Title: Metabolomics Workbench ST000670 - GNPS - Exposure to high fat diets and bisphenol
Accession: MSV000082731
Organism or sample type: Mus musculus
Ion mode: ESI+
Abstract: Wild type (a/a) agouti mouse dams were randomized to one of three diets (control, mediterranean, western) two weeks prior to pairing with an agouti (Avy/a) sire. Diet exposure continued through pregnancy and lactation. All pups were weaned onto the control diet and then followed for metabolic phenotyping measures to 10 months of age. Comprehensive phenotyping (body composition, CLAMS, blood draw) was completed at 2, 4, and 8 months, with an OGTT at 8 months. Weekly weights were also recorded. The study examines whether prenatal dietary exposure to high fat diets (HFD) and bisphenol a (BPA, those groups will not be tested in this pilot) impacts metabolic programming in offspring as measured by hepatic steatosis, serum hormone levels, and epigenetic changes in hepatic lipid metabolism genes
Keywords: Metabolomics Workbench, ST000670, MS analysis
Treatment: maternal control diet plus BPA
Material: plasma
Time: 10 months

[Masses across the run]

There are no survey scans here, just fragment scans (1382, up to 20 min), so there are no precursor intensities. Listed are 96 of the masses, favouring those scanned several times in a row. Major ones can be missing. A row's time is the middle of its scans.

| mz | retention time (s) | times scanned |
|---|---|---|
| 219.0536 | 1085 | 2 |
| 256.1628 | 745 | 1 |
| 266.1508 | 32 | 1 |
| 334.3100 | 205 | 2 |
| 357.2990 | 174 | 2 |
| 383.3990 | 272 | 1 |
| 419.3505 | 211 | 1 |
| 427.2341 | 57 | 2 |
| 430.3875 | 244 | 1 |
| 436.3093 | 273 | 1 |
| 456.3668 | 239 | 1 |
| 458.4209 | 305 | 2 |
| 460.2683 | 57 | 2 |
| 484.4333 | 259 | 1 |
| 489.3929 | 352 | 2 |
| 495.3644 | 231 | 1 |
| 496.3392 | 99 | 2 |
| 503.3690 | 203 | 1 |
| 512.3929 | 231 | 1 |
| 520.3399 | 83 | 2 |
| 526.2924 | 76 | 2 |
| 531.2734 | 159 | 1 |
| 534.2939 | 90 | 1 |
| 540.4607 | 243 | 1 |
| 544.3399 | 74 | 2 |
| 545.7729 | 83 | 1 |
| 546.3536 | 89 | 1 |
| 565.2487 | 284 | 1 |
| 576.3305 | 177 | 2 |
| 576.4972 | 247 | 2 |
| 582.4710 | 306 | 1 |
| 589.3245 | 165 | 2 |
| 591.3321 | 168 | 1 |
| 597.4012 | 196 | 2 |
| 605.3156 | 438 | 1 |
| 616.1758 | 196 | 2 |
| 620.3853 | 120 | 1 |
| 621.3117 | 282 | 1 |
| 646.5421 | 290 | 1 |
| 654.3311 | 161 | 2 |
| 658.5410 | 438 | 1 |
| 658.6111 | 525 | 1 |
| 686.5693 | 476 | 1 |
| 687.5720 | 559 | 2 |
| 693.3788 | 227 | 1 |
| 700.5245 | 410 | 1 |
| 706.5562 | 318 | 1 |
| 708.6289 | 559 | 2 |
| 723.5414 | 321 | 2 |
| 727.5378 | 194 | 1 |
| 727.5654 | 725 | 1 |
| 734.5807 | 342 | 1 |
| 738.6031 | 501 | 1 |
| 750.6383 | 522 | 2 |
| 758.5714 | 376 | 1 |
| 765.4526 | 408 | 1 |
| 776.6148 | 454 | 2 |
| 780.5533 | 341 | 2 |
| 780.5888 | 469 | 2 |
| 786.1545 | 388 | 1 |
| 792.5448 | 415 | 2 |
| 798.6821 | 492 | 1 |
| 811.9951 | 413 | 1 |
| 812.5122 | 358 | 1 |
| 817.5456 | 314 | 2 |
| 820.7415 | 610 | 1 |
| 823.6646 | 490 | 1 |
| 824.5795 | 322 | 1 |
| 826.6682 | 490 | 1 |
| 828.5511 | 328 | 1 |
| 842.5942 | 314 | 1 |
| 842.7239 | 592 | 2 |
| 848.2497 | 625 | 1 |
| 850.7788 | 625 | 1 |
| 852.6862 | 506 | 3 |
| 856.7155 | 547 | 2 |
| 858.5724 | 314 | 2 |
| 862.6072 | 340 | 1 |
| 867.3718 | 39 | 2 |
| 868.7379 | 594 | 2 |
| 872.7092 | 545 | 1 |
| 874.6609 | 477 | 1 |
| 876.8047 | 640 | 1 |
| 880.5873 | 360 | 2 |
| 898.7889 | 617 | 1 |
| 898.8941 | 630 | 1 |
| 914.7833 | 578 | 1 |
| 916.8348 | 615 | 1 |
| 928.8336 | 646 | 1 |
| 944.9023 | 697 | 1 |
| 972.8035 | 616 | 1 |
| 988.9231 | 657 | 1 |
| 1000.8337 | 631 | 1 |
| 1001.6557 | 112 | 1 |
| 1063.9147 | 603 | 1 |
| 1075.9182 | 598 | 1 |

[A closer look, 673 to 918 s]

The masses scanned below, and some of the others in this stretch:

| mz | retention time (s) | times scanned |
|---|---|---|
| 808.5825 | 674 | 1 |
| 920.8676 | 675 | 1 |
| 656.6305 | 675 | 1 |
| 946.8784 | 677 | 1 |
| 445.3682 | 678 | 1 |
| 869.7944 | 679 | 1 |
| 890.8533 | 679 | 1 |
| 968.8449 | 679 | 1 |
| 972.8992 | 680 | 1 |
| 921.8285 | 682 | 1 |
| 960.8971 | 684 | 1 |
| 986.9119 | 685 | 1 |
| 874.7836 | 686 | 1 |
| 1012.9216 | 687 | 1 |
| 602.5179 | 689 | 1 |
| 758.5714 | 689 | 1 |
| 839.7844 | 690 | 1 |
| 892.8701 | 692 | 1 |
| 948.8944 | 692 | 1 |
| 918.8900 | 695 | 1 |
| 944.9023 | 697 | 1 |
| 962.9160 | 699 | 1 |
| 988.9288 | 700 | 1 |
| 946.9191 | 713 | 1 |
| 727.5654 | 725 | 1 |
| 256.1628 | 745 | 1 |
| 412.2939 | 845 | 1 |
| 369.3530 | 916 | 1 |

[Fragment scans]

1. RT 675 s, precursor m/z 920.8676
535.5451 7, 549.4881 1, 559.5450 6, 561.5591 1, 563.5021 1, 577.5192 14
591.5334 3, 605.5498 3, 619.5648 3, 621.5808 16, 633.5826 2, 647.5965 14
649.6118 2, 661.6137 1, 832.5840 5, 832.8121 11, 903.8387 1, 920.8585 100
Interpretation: Ion formula C58H114NO6+; adduct and structure open. Confidence 1.00. Likely class: Glycerolipids.
Fragment ions:
  m/z 535.5451 C36H71O2+
  m/z 549.4881 C35H65O4+
  m/z 559.5450 C38H71O2+
  m/z 561.5591 C38H73O2+
  m/z 563.5021 C36H67O4+
  m/z 577.5192 C37H69O4+
  m/z 591.5334 C38H71O4+
  m/z 605.5498 C39H73O4+
  m/z 619.5648 C40H75O4+
  m/z 621.5808 C40H77O4+
  m/z 633.5826 C41H77O4+
  m/z 647.5965 C42H79O4+
  m/z 649.6118 C42H81O4+
  m/z 661.6137 C43H81O4+
  m/z 832.8121 C54H106NO4+
  m/z 903.8387 C58H111O6+
  m/z 920.8585 C58H114NO6+ (precursor)

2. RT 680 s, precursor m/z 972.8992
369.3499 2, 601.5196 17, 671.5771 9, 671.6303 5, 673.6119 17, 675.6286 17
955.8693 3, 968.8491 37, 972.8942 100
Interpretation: Tentative composition C62H118NO6+. Confidence 0.79.
Fragment ions:
  m/z 369.3499 C27H45+
  m/z 601.5196 C39H69O4+
  m/z 671.6303 C45H83O3+
  m/z 673.6119 C44H81O4+
  m/z 675.6286 C44H83O4+
  m/z 955.8693 C62H115O6+
  m/z 972.8942 C62H118NO6+ (precursor)

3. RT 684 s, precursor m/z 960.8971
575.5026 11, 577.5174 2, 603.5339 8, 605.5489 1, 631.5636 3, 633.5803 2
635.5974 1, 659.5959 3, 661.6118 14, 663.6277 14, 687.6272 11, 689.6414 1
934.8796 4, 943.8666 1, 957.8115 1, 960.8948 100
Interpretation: Ion formula C61H118NO6+; adduct and structure open. Confidence 1.00.
Fragment ions:
  m/z 575.5026 C37H67O4+
  m/z 577.5174 C37H69O4+
  m/z 603.5339 C39H71O4+
  m/z 605.5489 C39H73O4+
  m/z 631.5636 C41H75O4+
  m/z 633.5803 C41H77O4+
  m/z 635.5974 C41H79O4+
  m/z 659.5959 C43H79O4+
  m/z 661.6118 C43H81O4+
  m/z 663.6277 C43H83O4+
  m/z 687.6272 C45H83O4+
  m/z 689.6414 C45H85O4+
  m/z 934.8796 C59H116NO6+
  m/z 943.8666 C61H115O6+
  m/z 960.8948 C61H118NO6+ (precursor)

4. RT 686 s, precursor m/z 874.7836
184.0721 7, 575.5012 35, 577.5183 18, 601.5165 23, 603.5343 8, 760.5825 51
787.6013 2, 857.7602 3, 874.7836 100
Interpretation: triacylglycerol; TG 52:3; C55H100O6; [M+NH4]+.
Fragment ions:
  m/z 575.5012 C37H67O4+
  m/z 577.5183 C37H69O4+
  m/z 601.5165 C39H69O4+
  m/z 603.5343 C39H71O4+
  m/z 857.7602 C55H101O6+
  m/z 874.7836 C55H104NO6+ (precursor)

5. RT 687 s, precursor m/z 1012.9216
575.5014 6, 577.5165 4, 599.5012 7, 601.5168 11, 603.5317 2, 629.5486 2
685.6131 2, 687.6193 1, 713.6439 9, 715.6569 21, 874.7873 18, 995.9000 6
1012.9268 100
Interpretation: Ion formula C65H122NO6+; adduct and structure open. Confidence 1.00.
Fragment ions:
  m/z 575.5014 C37H67O4+
  m/z 577.5165 C37H69O4+
  m/z 599.5012 C39H67O4+
  m/z 601.5168 C39H69O4+
  m/z 603.5317 C39H71O4+
  m/z 629.5486 C41H73O4+
  m/z 685.6131 C45H81O4+
  m/z 713.6439 C47H85O4+
  m/z 715.6569 C47H87O4+
  m/z 874.7873 C55H104NO6+
  m/z 995.9000 C65H119O6+
  m/z 1012.9268 C65H122NO6+ (precursor)

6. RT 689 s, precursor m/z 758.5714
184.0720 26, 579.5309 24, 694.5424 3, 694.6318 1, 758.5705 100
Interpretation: Level 3: PC 34:2 | C42H80NO8P | [M+H]+.
Fragment ions:
  m/z 184.0720 C5H15NO4P+
  m/z 694.5424 C37H77NO8P+
  m/z 758.5705 C42H81NO8P+ (precursor)

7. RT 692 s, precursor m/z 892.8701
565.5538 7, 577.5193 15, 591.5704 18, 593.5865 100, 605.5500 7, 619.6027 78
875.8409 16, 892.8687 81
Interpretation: Ion formula C57H114NO5+; adduct and structure open. Confidence 1.00.
Fragment ions:
  m/z 565.5538 C37H73O3+
  m/z 591.5704 C39H75O3+
  m/z 593.5865 C39H77O3+
  m/z 619.6027 C41H79O3+
  m/z 875.8409 C57H111O5+
  m/z 892.8687 C57H114NO5+ (precursor)

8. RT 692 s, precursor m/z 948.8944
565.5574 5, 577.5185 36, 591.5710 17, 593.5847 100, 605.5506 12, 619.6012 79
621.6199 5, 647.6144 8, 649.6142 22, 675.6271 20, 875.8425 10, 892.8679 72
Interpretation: Ion formula C60H118NO6+; adduct and structure open. Confidence 0.98.
Fragment ions:
  m/z 565.5574 C37H73O3+
  m/z 577.5185 C37H69O4+
  m/z 591.5710 C39H75O3+
  m/z 593.5847 C39H77O3+
  m/z 605.5506 C39H73O4+
  m/z 619.6012 C41H79O3+
  m/z 621.6199 C41H81O3+
  m/z 649.6142 C42H81O4+
  m/z 675.6271 C44H83O4+
  m/z 875.8425 C57H111O5+
  m/z 892.8679 C57H114NO5+

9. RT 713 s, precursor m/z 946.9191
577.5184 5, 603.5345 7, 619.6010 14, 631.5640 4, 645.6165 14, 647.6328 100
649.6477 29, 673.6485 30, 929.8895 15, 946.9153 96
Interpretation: Tentative composition C61H120NO5+.
Fragment ions:
  m/z 577.5184 C37H69O4+
  m/z 619.6010 C41H79O3+
  m/z 645.6165 C43H81O3+
  m/z 647.6328 C43H83O3+
  m/z 649.6477 C43H85O3+
  m/z 673.6485 C45H85O3+
  m/z 929.8895 C61H117O5+
  m/z 946.9153 C61H120NO5+ (precursor)

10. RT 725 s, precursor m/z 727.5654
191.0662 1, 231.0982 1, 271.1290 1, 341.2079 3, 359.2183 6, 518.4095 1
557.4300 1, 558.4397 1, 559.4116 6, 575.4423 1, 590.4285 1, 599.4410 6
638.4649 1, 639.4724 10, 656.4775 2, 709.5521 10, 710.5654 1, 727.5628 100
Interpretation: Losses from the precursor: H2O to 709.5521. Tentative formulas, best first: C47H76NaO4+ 0.22. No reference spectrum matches.

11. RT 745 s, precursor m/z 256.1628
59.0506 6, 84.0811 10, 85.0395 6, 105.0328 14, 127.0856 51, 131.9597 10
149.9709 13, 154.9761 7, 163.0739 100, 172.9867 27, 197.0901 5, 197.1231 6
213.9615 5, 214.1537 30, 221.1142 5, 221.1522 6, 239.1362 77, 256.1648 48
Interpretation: Tentative composition C12H22N3O3+. Confidence 0.87.
Fragment ions:
  m/z 59.0506 C3H7O+
  m/z 84.0811 C5H10N+
  m/z 85.0395 C3H5N2O+
  m/z 105.0328 C7H5O+
  m/z 127.0856 C6H11N2O+
  m/z 163.0739 C10H11O2+
  m/z 197.0901 C9H13N2O3+
  m/z 214.1537 C10H20N3O2+
  m/z 239.1362 C12H19N2O3+
  m/z 256.1648 C12H22N3O3+ (precursor)

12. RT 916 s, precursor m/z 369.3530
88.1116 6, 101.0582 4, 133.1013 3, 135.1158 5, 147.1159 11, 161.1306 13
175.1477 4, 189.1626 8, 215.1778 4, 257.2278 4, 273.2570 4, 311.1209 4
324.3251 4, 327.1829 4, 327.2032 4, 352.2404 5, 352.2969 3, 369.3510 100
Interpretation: Tentative composition C27H45+. Confidence 0.84.
Fragment ions:
  m/z 133.1013 C10H13+
  m/z 135.1158 C10H15+
  m/z 147.1159 C11H15+
  m/z 161.1306 C12H17+
  m/z 175.1477 C13H19+
  m/z 189.1626 C14H21+
  m/z 215.1778 C16H23+
  m/z 257.2278 C19H29+
  m/z 273.2570 C20H33+
  m/z 369.3510 C27H45+ (precursor)

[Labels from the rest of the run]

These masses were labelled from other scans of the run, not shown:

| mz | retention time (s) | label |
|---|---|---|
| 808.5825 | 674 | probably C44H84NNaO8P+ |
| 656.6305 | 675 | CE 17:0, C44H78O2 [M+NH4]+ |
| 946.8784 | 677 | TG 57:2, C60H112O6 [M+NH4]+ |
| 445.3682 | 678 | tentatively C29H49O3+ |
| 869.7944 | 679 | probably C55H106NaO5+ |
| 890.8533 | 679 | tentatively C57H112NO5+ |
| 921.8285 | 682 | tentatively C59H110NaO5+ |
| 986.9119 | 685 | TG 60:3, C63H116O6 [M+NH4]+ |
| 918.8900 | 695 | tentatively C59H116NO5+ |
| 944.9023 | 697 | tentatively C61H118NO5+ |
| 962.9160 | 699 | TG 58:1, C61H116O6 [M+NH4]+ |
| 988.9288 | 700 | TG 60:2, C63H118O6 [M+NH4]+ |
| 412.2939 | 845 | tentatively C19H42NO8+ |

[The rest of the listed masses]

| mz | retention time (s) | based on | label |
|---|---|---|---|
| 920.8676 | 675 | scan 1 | C58H114NO6+ |
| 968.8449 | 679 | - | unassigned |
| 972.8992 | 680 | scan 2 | tentatively C62H118NO6+ |
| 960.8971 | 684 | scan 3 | C61H118NO6+ |
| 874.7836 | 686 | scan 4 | TG 52:3, C55H100O6 [M+NH4]+ |
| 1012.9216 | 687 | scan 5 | C65H122NO6+ |
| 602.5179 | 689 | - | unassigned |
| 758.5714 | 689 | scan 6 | PC 34:2, C42H80NO8P [M+H]+ |
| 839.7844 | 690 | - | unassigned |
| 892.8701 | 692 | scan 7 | C57H114NO5+ |
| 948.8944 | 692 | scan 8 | C60H118NO6+ |
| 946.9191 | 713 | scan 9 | tentatively C61H120NO5+ |
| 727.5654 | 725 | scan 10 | unassigned |
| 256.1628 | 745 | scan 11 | tentatively C12H22N3O3+ |
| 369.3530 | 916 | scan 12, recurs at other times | tentatively C27H45+ (perhaps background, or a peak's tail) |